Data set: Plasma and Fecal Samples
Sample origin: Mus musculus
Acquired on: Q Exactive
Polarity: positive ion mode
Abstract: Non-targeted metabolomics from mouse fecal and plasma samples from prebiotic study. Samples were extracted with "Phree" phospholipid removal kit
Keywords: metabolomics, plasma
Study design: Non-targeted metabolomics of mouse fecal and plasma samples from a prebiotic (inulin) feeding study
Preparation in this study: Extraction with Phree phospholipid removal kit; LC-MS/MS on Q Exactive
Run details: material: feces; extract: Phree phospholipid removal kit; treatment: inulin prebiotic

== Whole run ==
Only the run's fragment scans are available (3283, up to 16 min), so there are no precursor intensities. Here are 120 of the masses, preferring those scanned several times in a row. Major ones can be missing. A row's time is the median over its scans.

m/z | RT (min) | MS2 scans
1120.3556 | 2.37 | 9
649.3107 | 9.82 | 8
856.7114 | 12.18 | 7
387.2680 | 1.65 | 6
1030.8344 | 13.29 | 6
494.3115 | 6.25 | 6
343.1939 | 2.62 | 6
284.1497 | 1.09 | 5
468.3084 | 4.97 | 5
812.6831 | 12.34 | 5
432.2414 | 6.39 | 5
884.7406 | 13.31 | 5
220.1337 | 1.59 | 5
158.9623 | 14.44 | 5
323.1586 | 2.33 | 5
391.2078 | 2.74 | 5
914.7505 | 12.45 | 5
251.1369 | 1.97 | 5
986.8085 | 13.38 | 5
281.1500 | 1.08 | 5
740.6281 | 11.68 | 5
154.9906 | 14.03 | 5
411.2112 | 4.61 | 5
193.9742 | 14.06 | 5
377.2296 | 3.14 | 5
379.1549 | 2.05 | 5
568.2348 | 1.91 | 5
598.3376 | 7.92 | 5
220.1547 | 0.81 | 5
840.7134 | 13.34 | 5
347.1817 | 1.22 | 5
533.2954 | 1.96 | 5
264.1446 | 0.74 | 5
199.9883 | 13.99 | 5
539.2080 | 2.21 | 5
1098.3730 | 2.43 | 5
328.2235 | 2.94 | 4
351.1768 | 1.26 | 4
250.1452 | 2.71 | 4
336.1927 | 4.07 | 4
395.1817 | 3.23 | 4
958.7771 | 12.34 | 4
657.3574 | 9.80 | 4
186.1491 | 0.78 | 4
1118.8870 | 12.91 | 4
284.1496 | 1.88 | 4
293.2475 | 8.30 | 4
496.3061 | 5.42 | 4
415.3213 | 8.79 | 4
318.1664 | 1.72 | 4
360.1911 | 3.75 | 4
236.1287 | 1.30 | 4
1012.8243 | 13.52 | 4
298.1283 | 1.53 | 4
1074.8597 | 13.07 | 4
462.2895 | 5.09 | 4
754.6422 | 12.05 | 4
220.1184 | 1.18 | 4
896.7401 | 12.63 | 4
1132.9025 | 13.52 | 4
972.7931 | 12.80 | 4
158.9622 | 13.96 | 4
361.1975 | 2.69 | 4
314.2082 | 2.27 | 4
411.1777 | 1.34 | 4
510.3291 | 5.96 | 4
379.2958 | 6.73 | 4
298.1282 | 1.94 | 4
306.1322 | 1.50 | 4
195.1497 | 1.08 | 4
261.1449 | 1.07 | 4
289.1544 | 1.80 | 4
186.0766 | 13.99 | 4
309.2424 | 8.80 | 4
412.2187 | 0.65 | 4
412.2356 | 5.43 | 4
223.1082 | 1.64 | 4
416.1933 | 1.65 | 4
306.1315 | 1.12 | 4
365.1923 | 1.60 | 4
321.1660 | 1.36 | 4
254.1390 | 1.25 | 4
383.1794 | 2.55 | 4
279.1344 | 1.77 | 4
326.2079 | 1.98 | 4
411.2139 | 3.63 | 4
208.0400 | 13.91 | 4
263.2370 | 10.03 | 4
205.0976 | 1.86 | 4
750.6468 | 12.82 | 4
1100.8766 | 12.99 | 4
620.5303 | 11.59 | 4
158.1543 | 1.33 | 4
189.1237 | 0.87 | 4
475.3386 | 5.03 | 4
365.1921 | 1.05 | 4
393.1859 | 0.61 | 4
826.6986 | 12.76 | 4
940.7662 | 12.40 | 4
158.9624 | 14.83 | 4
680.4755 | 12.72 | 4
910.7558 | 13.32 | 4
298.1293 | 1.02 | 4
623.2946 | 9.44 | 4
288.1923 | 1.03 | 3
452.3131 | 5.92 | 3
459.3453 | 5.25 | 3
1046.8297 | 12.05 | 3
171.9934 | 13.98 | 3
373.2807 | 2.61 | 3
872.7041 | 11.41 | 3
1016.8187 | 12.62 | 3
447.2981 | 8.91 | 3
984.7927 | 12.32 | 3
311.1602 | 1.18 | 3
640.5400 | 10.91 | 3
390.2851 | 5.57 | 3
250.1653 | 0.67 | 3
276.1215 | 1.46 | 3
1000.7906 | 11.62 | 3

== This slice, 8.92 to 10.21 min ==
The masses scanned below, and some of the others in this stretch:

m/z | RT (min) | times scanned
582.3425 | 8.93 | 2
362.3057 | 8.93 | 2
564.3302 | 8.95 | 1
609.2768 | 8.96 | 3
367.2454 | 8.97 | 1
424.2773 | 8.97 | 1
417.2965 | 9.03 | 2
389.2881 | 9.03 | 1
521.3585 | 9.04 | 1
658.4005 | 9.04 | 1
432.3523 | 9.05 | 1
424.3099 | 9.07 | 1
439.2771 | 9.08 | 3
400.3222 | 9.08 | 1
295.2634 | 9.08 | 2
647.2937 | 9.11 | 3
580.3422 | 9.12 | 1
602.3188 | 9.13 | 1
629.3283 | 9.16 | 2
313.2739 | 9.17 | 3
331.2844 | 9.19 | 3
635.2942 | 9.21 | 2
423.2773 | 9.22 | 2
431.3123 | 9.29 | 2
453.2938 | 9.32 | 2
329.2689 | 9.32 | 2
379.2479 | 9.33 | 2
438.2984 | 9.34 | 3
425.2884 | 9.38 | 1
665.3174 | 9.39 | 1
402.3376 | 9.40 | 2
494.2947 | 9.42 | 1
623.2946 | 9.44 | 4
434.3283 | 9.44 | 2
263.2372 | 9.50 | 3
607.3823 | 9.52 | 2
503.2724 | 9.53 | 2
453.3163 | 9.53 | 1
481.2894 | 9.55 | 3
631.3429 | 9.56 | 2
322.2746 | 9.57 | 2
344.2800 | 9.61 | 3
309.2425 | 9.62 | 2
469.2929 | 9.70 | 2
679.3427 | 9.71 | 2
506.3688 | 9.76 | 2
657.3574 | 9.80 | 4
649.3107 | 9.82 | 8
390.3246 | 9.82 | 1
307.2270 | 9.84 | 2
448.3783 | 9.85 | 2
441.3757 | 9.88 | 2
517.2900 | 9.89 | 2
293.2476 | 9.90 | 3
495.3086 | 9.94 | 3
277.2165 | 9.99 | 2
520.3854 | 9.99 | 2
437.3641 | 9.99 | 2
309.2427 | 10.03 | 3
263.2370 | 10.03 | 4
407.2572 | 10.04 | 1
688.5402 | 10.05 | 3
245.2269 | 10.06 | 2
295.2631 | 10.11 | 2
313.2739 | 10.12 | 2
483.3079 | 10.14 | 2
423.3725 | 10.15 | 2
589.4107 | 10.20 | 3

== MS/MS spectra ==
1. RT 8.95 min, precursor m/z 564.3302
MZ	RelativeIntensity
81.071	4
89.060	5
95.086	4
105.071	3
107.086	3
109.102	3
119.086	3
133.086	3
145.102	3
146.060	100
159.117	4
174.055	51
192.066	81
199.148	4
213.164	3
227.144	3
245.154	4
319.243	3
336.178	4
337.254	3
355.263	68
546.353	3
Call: Ion C34H46NO6+, likely [M+H]+ of C34H45NO6; structure open. This scan alone may not settle the call. Estimated probability 0.76.
Fragment ions: 355.263 C24H35O2+; 245.154 C16H21O2+; 192.066 C10H10NO3+; 174.055 C10H8NO2+; 146.060 C9H8NO+; 81.071 C6H9+
Structure candidates for C34H45NO6 [M+H]+, most likely first: CC(CCC(=O)O)C1CCC2C3C(=O)CC4CC(OC(=O)CC5C(=O)Nc6ccccc65)CCC4(C)C3CCC12C (in silico): 0.10; CC(CCC(=O)O)C1CCC2C3CCC4CC(OC(=O)CC5C(=O)Nc6ccccc65)CCC4(C)C3CC(=O)C12C (in silico): 0.03; none of these: 0.87

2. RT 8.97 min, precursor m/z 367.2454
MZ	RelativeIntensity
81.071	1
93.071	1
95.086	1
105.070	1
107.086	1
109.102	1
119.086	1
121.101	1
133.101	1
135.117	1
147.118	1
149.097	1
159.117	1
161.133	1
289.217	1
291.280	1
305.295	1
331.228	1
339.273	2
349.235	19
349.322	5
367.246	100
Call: Likely bempedoic acid, CC(C)(CCCCCC(O)CCCCCC(C)(C)C(=O)O)C(=O)O or a close isomer (C19H36O5, [M+Na]+). Estimated probability 0.71. Likely class: Fatty Acyls.
Fragment ions: 367.246 C19H36NaO5+ (precursor); 349.235 C19H34NaO4+ (loss of H2O); 289.217 C19H29O2+; 135.117 C10H15+; 133.101 C10H13+; 121.101 C9H13+; 109.102 C8H13+; 107.086 C8H11+; 105.070 C8H9+; 95.086 C7H11+; 93.071 C7H9+; 81.071 C6H9+

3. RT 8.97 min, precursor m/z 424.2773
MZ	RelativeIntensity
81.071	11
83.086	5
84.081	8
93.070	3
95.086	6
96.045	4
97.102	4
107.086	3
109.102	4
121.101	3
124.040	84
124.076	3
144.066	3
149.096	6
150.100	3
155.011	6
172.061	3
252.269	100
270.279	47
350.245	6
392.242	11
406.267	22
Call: Losses from the precursor: H2O to 406.267. By mass alone: 149.096 C10H13O+, 124.040 C6H6NO2+, 95.086 C7H11+, 84.081 C5H10N+, 81.071 C6H9+.

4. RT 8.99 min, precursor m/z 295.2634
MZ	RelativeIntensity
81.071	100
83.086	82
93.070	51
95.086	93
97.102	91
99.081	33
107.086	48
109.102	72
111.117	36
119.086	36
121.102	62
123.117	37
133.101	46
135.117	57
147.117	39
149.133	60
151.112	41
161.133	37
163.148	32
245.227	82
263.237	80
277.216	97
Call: A weak lead: FA 18:1;O methyl ester, C19H36O3, [M+H-H2O]+. Estimated probability 0.64.
Fragment ions: 263.237 C18H31O+ (loss of CH4O); 245.227 C18H29+; 163.148 C12H19+; 161.133 C12H17+; 151.112 C10H15O+; 149.133 C11H17+; 147.117 C11H15+; 135.117 C10H15+; 133.101 C10H13+; 123.117 C9H15+; 121.102 C9H13+; 119.086 C9H11+; 111.117 C8H15+; 109.102 C8H13+; 107.086 C8H11+; 99.081 C6H11O+; 97.102 C7H13+; 95.086 C7H11+; 93.070 C7H9+; 83.086 C6H11+; 81.071 C6H9+

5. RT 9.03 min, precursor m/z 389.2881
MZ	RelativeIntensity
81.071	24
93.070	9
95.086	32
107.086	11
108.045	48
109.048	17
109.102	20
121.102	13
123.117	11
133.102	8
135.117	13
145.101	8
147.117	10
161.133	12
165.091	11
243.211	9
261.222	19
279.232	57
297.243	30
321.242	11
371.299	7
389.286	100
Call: By mass alone: 161.133 C12H17+, 147.117 C11H15+, 145.101 C11H13+, 135.117 C10H15+, 133.102 C10H13+, 123.117 C9H15+, 121.102 C9H13+, 109.102 C8H13+, 108.045 C6H6NO+, 107.086 C8H11+, 95.086 C7H11+, 93.070 C7H9+, 81.071 C6H9+.

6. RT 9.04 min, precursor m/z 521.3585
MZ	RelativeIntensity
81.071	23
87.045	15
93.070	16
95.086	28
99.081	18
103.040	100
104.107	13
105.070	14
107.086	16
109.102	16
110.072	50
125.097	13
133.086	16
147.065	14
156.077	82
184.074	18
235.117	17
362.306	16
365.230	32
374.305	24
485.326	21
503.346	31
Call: By mass alone: 156.077 C6H10N3O2+, 125.097 C8H13O+, 110.072 C5H8N3+, 109.102 C8H13+, 107.086 C8H11+, 105.070 C8H9+, 104.107 C5H14NO+, 103.040 C4H7O3+, 99.081 C6H11O+, 95.086 C7H11+, 93.070 C7H9+, 87.045 C4H7O2+, 81.071 C6H9+.

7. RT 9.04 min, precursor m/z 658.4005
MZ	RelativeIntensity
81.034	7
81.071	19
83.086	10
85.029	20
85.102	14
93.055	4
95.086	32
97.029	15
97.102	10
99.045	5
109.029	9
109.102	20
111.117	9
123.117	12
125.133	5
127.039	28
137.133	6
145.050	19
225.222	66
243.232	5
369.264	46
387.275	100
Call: Best ion formula, uncertain: C30H60NO14+. Estimated probability 0.56.
Fragment ions: 387.275 C21H39O6+; 243.232 C15H31O2+; 225.222 C15H29O+; 145.050 C6H9O4+; 137.133 C10H17+; 127.039 C6H7O3+; 125.133 C9H17+; 123.117 C9H15+; 111.117 C8H15+; 109.102 C8H13+; 109.029 C6H5O2+; 99.045 C5H7O2+; 97.102 C7H13+; 97.029 C5H5O2+; 95.086 C7H11+; 93.055 C3H9O3+; 85.102 C6H13+; 85.029 C4H5O2+; 83.086 C6H11+; 81.071 C6H9+; 81.034 C5H5O+

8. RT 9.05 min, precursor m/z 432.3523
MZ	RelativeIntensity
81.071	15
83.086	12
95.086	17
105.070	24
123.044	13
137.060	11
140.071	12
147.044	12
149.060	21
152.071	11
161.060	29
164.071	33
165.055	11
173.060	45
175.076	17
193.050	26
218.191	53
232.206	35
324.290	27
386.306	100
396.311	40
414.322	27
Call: By mass alone: 152.071 C8H10NO2+, 140.071 C7H10NO2+, 123.044 C7H7O2+, 105.070 C8H9+, 95.086 C7H11+, 83.086 C6H11+, 81.071 C6H9+.

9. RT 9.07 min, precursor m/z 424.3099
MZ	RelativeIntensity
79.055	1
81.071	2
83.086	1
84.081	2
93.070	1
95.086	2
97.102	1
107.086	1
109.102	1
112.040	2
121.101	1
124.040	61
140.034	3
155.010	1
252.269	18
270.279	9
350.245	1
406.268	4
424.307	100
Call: By mass alone: 124.040 C6H6NO2+. Candidate ion formulas, none certain: C21H46NO5S+ 0.28.

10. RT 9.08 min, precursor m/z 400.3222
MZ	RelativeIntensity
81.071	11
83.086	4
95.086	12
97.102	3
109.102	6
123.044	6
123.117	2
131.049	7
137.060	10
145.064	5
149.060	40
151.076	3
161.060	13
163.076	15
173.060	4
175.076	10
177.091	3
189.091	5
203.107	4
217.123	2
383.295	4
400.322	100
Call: Candidate ion formulas, none certain: C26H42NO2+ 0.88. Top candidate: [M+H]+ of C26H41NO2. If C26H42NO2+: fragment formulas: 383.295 C26H39O2+, 217.123 C14H17O2+, 203.107 C13H15O2+, 189.091 C12H13O2+, 177.091 C11H13O2+, 175.076 C11H11O2+, 173.060 C11H9O2+, 163.076 C10H11O2+, 161.060 C10H9O2+, 151.076 C9H11O2+, 149.060 C9H9O2+, 145.064 C10H9O+, 137.060 C8H9O2+, 131.049 C9H7O+, 123.117 C9H15+, 123.044 C7H7O2+, 109.102 C8H13+, 97.102 C7H13+, 95.086 C7H11+, 83.086 C6H11+, 81.071 C6H9+.

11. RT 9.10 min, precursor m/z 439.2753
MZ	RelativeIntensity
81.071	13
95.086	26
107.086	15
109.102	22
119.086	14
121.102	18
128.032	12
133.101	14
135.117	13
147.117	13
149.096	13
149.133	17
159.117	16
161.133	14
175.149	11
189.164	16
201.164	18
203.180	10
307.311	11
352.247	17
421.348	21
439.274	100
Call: By mass alone: 161.133 C12H17+, 159.117 C12H15+, 149.133 C11H17+, 149.096 C10H13O+, 147.117 C11H15+, 135.117 C10H15+, 133.101 C10H13+, 121.102 C9H13+, 119.086 C9H11+, 109.102 C8H13+, 107.086 C8H11+, 95.086 C7H11+, 81.071 C6H9+.

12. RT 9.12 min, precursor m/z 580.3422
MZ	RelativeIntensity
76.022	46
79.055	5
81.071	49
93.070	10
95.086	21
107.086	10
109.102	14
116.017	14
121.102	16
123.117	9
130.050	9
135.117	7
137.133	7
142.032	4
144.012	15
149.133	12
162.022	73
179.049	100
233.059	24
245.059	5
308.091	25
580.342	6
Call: Best ion formula, uncertain: C30H50N3O6S+. Estimated probability 0.89.
Fragment ions: 580.342 C30H50N3O6S+ (precursor); 245.059 C9H13N2O4S+; 233.059 C8H13N2O4S+; 162.022 C5H8NO3S+; 149.133 C11H17+; 144.012 C5H6NO2S+; 142.032 C6H8NOS+; 137.133 C10H17+; 135.117 C10H15+; 130.050 C5H8NO3+; 123.117 C9H15+; 121.102 C9H13+; 116.017 C4H6NOS+; 109.102 C8H13+; 107.086 C8H11+; 95.086 C7H11+; 93.070 C7H9+; 81.071 C6H9+; 79.055 C6H7+; 76.022 C2H6NS+

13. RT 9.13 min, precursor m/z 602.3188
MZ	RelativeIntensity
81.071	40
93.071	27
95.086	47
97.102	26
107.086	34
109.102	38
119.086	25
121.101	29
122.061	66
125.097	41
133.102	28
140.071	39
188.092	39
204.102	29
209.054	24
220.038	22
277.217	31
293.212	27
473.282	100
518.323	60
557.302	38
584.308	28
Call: Losses from the precursor: H2O to 584.308. By mass alone: 140.071 C7H10NO2+, 133.102 C10H13+, 125.097 C8H13O+, 122.061 C7H8NO+, 121.101 C9H13+, 119.086 C9H11+, 109.102 C8H13+, 107.086 C8H11+, 97.102 C7H13+, 95.086 C7H11+, 93.071 C7H9+, 81.071 C6H9+.

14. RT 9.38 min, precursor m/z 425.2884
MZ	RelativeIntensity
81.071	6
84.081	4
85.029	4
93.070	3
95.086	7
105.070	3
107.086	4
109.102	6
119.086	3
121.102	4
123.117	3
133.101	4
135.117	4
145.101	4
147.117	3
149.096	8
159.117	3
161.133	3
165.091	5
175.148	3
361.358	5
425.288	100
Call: By mass alone: 161.133 C12H17+, 159.117 C12H15+, 149.096 C10H13O+, 147.117 C11H15+, 145.101 C11H13+, 135.117 C10H15+, 133.101 C10H13+, 123.117 C9H15+, 121.102 C9H13+, 119.086 C9H11+, 109.102 C8H13+, 107.086 C8H11+, 105.070 C8H9+, 95.086 C7H11+, 93.070 C7H9+, 85.029 C4H5O2+, 84.081 C5H10N+, 81.071 C6H9+.

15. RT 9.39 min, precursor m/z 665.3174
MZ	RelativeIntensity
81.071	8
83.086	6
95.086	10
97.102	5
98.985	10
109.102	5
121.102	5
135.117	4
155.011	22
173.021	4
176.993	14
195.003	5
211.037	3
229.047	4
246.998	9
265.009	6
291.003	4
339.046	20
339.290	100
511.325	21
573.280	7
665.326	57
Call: By mass alone: 109.102 C8H13+, 97.102 C7H13+, 95.086 C7H11+, 83.086 C6H11+, 81.071 C6H9+.

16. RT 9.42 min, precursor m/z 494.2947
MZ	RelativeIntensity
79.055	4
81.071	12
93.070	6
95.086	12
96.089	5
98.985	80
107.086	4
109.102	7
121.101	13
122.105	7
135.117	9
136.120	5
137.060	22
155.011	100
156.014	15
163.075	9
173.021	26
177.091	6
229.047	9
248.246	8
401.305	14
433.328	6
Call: By mass alone: 135.117 C10H15+, 121.101 C9H13+, 109.102 C8H13+, 95.086 C7H11+, 93.070 C7H9+, 81.071 C6H9+.

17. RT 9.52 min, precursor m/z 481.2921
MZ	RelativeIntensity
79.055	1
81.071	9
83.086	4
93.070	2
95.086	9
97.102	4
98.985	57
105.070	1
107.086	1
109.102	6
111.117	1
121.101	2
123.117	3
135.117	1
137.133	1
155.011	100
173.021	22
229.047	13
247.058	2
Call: A weak lead: LPG O-17:2, C23H45O8P, [M+H]+. Estimated probability 0.57.
Fragment ions: 229.047 C6H14O7P+; 173.021 C3H10O6P+; 155.011 C3H8O5P+; 109.102 C8H13+; 98.985 H4O4P+; 95.086 C7H11+; 83.086 C6H11+; 81.071 C6H9+

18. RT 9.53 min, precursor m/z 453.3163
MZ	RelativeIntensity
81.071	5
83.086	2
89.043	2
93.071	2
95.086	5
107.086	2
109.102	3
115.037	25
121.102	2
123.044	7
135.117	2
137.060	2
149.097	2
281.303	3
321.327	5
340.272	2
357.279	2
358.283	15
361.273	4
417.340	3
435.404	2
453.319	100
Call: Losses from the precursor: HCl to 417.340. By mass alone: 149.097 C10H13O+, 135.117 C10H15+, 123.044 C7H7O2+, 121.102 C9H13+, 109.102 C8H13+, 107.086 C8H11+, 95.086 C7H11+, 93.071 C7H9+, 83.086 C6H11+, 81.071 C6H9+.

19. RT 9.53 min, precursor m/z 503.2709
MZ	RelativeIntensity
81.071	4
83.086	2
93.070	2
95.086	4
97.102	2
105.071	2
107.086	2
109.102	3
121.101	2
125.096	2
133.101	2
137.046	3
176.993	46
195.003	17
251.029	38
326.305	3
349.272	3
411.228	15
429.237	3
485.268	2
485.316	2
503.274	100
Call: Comes out with scan 17, and the two masses fit one molecule, C23H45O8P, as [M+H]+ there and [M+Na]+ here. From this scan alone: By mass alone: 137.046 C5H5N4O+, 109.102 C8H13+, 97.102 C7H13+, 95.086 C7H11+, 81.071 C6H9+.

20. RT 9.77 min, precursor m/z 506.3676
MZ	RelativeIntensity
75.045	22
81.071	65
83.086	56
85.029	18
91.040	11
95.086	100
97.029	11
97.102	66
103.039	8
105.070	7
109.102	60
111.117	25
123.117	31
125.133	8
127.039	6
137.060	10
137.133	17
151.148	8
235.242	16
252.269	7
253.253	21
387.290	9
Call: By mass alone: 151.148 C11H19+, 137.133 C10H17+, 127.039 C6H7O3+, 125.133 C9H17+, 123.117 C9H15+, 111.117 C8H15+, 109.102 C8H13+, 105.070 C8H9+, 103.039 C4H7O3+, 97.102 C7H13+, 97.029 C5H5O2+, 95.086 C7H11+, 91.040 C3H7O3+, 85.029 C4H5O2+, 83.086 C6H11+, 81.071 C6H9+, 75.045 C3H7O2+. Candidate ion formulas, none certain: C26H52NO8+ 0.34.

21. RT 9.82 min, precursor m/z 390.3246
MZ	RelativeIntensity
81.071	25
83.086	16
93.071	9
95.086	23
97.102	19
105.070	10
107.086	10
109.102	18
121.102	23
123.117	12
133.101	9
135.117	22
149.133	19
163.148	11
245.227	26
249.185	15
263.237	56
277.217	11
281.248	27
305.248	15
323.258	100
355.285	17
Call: By mass alone: 163.148 C12H19+, 149.133 C11H17+, 135.117 C10H15+, 133.101 C10H13+, 123.117 C9H15+, 121.102 C9H13+, 109.102 C8H13+, 107.086 C8H11+, 105.070 C8H9+, 97.102 C7H13+, 95.086 C7H11+, 93.071 C7H9+, 83.086 C6H11+, 81.071 C6H9+.

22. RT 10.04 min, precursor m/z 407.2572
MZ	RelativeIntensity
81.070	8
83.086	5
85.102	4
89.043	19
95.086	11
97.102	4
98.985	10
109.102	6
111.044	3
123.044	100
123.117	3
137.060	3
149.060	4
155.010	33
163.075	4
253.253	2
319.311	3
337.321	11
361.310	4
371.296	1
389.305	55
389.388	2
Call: By mass alone: 123.044 C7H7O2+, 109.102 C8H13+, 95.086 C7H11+, 81.070 C6H9+.

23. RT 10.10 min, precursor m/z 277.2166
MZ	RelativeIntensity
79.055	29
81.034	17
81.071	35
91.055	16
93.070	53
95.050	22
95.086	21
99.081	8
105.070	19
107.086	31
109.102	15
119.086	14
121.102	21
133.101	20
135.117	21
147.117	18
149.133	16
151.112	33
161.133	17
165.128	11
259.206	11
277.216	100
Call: The ion is C18H29O2+. Possibly formed in the source. Estimated probability 1.00.
Fragment ions: 277.216 C18H29O2+ (precursor); 259.206 C18H27O+ (loss of H2O); 165.128 C11H17O+; 161.133 C12H17+; 151.112 C10H15O+; 149.133 C11H17+; 147.117 C11H15+; 135.117 C10H15+; 133.101 C10H13+; 121.102 C9H13+; 119.086 C9H11+; 109.102 C8H13+; 107.086 C8H11+; 105.070 C8H9+; 99.081 C6H11O+; 95.086 C7H11+; 95.050 C6H7O+; 93.070 C7H9+; 91.055 C7H7+; 81.071 C6H9+; 81.034 C5H5O+; 79.055 C6H7+

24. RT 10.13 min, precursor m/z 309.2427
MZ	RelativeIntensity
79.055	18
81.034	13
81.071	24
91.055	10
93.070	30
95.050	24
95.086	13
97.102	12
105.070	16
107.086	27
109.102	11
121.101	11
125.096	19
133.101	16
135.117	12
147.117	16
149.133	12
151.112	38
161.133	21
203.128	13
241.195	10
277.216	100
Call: The ion is C19H33O3+. Estimated probability 1.00. Likely class: Fatty Acyls.
Fragment ions: 277.216 C18H29O2+ (loss of CH4O); 241.195 C18H25+; 161.133 C12H17+; 151.112 C10H15O+; 149.133 C11H17+; 147.117 C11H15+; 135.117 C10H15+; 133.101 C10H13+; 125.096 C8H13O+; 121.101 C9H13+; 109.102 C8H13+; 107.086 C8H11+; 105.070 C8H9+; 97.102 C7H13+; 95.086 C7H11+; 95.050 C6H7O+; 93.070 C7H9+; 91.055 C7H7+; 81.071 C6H9+; 81.034 C5H5O+; 79.055 C6H7+

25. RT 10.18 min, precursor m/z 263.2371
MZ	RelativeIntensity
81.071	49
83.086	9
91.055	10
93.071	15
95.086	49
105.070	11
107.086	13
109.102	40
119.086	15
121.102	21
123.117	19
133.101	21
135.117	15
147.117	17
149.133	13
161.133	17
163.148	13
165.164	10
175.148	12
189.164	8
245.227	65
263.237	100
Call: The ion is C18H31O+. Estimated probability 1.00. Likely class: Fatty Acyls.
Fragment ions: 263.237 C18H31O+ (precursor); 245.227 C18H29+ (loss of H2O); 189.164 C14H21+ (loss of C4H10O); 175.148 C13H19+ (loss of C5H12O); 165.164 C12H21+ (loss of C6H10O); 163.148 C12H19+; 161.133 C12H17+; 149.133 C11H17+; 147.117 C11H15+; 135.117 C10H15+; 133.101 C10H13+; 123.117 C9H15+; 121.102 C9H13+; 119.086 C9H11+; 109.102 C8H13+; 107.086 C8H11+; 105.070 C8H9+; 95.086 C7H11+; 93.071 C7H9+; 91.055 C7H7+; 83.086 C6H11+; 81.071 C6H9+

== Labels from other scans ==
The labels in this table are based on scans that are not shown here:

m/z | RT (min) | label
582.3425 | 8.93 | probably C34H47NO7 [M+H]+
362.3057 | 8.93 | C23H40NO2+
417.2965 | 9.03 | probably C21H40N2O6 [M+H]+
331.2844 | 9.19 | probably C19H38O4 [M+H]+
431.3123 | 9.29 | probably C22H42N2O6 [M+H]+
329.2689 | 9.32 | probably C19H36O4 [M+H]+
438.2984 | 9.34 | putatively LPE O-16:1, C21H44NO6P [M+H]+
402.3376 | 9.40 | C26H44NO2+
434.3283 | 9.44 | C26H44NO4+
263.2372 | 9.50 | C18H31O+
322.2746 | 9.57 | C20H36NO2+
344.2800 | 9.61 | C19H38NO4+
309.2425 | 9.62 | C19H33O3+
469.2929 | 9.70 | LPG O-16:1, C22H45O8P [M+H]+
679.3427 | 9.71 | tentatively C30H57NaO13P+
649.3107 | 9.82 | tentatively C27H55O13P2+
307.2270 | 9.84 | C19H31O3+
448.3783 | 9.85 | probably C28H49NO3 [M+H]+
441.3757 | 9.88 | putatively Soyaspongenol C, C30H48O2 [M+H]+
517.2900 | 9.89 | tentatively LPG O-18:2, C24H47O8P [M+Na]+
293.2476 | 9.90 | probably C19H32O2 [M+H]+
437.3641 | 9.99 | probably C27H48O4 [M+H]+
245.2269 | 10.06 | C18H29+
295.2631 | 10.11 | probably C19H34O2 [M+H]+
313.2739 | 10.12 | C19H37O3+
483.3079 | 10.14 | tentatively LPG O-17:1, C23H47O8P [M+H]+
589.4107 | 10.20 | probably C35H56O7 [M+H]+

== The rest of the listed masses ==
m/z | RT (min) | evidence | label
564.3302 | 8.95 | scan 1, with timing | probably [M+H-H2O]+ of the molecule that gives 582.3425 (C34H47NO7)
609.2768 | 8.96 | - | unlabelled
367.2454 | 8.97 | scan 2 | likely bempedoic acid or an isomer, C19H36O5 [M+Na]+
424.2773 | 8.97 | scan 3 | unlabelled
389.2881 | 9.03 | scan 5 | unlabelled
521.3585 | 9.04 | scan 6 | unlabelled
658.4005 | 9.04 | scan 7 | tentatively C30H60NO14+
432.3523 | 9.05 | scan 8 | unlabelled
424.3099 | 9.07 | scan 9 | unlabelled
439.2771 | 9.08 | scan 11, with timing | probably [M+Na]+ of the molecule that gives 417.2965 (C21H40N2O6)
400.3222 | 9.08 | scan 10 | unlabelled
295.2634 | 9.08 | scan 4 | tentatively FA 18:1;O methyl ester, C19H36O3 [M+H-H2O]+
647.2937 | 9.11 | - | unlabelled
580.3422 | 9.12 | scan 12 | tentatively C30H50N3O6S+
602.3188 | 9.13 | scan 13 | unlabelled
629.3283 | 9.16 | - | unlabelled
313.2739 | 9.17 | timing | probably [M+H-H2O]+ of the molecule that gives 331.2844 (C19H38O4)
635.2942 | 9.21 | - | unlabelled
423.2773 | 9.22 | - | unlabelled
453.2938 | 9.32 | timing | probably [M+Na]+ of the molecule that gives 431.3123 (C22H42N2O6)
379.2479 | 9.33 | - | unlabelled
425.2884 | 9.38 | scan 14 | unlabelled
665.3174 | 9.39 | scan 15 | unlabelled
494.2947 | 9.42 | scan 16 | unlabelled
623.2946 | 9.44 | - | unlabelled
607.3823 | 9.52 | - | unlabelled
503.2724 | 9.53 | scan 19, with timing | probably [M+Na]+ of the molecule that gives 481.2894 (tentatively LPG O-17:2)
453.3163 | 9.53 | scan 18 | unlabelled
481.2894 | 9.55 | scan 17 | tentatively LPG O-17:2, C23H45O8P [M+H]+
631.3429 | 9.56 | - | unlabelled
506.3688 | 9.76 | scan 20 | unlabelled
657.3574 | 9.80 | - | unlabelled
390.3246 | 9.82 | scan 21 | unlabelled
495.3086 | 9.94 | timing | probably [M+H]+ of the molecule that gives 517.2900 (tentatively LPG O-18:2)
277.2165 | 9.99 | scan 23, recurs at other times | C18H29O2+ (perhaps background, or a peak's tail)
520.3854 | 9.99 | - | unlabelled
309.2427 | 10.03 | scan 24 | C19H33O3+
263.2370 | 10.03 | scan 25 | C18H31O+
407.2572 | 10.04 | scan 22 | unlabelled
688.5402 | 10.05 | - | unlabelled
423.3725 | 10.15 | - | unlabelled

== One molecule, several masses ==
- At 8.93 min, 2 masses probably come from one molecule, C34H47NO7: 582.3425 [M+H]+ and 564.3302 [M+H-H2O]+.
- At 9.03 min, 2 masses probably come from one molecule, C21H40N2O6: 417.2965 [M+H]+ and 439.2771 [M+Na]+.
- At 9.19 min, 2 masses probably come from one molecule, C19H38O4: 331.2844 [M+H]+ and 313.2739 [M+H-H2O]+.
- At 9.29 min, 2 masses probably come from one molecule, C22H42N2O6: 431.3123 [M+H]+ and 453.2938 [M+Na]+.
- At 9.55 min, 2 masses probably come from one molecule, tentatively LPG O-17:2 (C23H45O8P): 481.2894 [M+H]+ and 503.2724 [M+Na]+.
- At 9.89 min, 2 masses probably come from one molecule, tentatively LPG O-18:2 (C24H47O8P): 517.2900 [M+Na]+ and 495.3086 [M+H]+.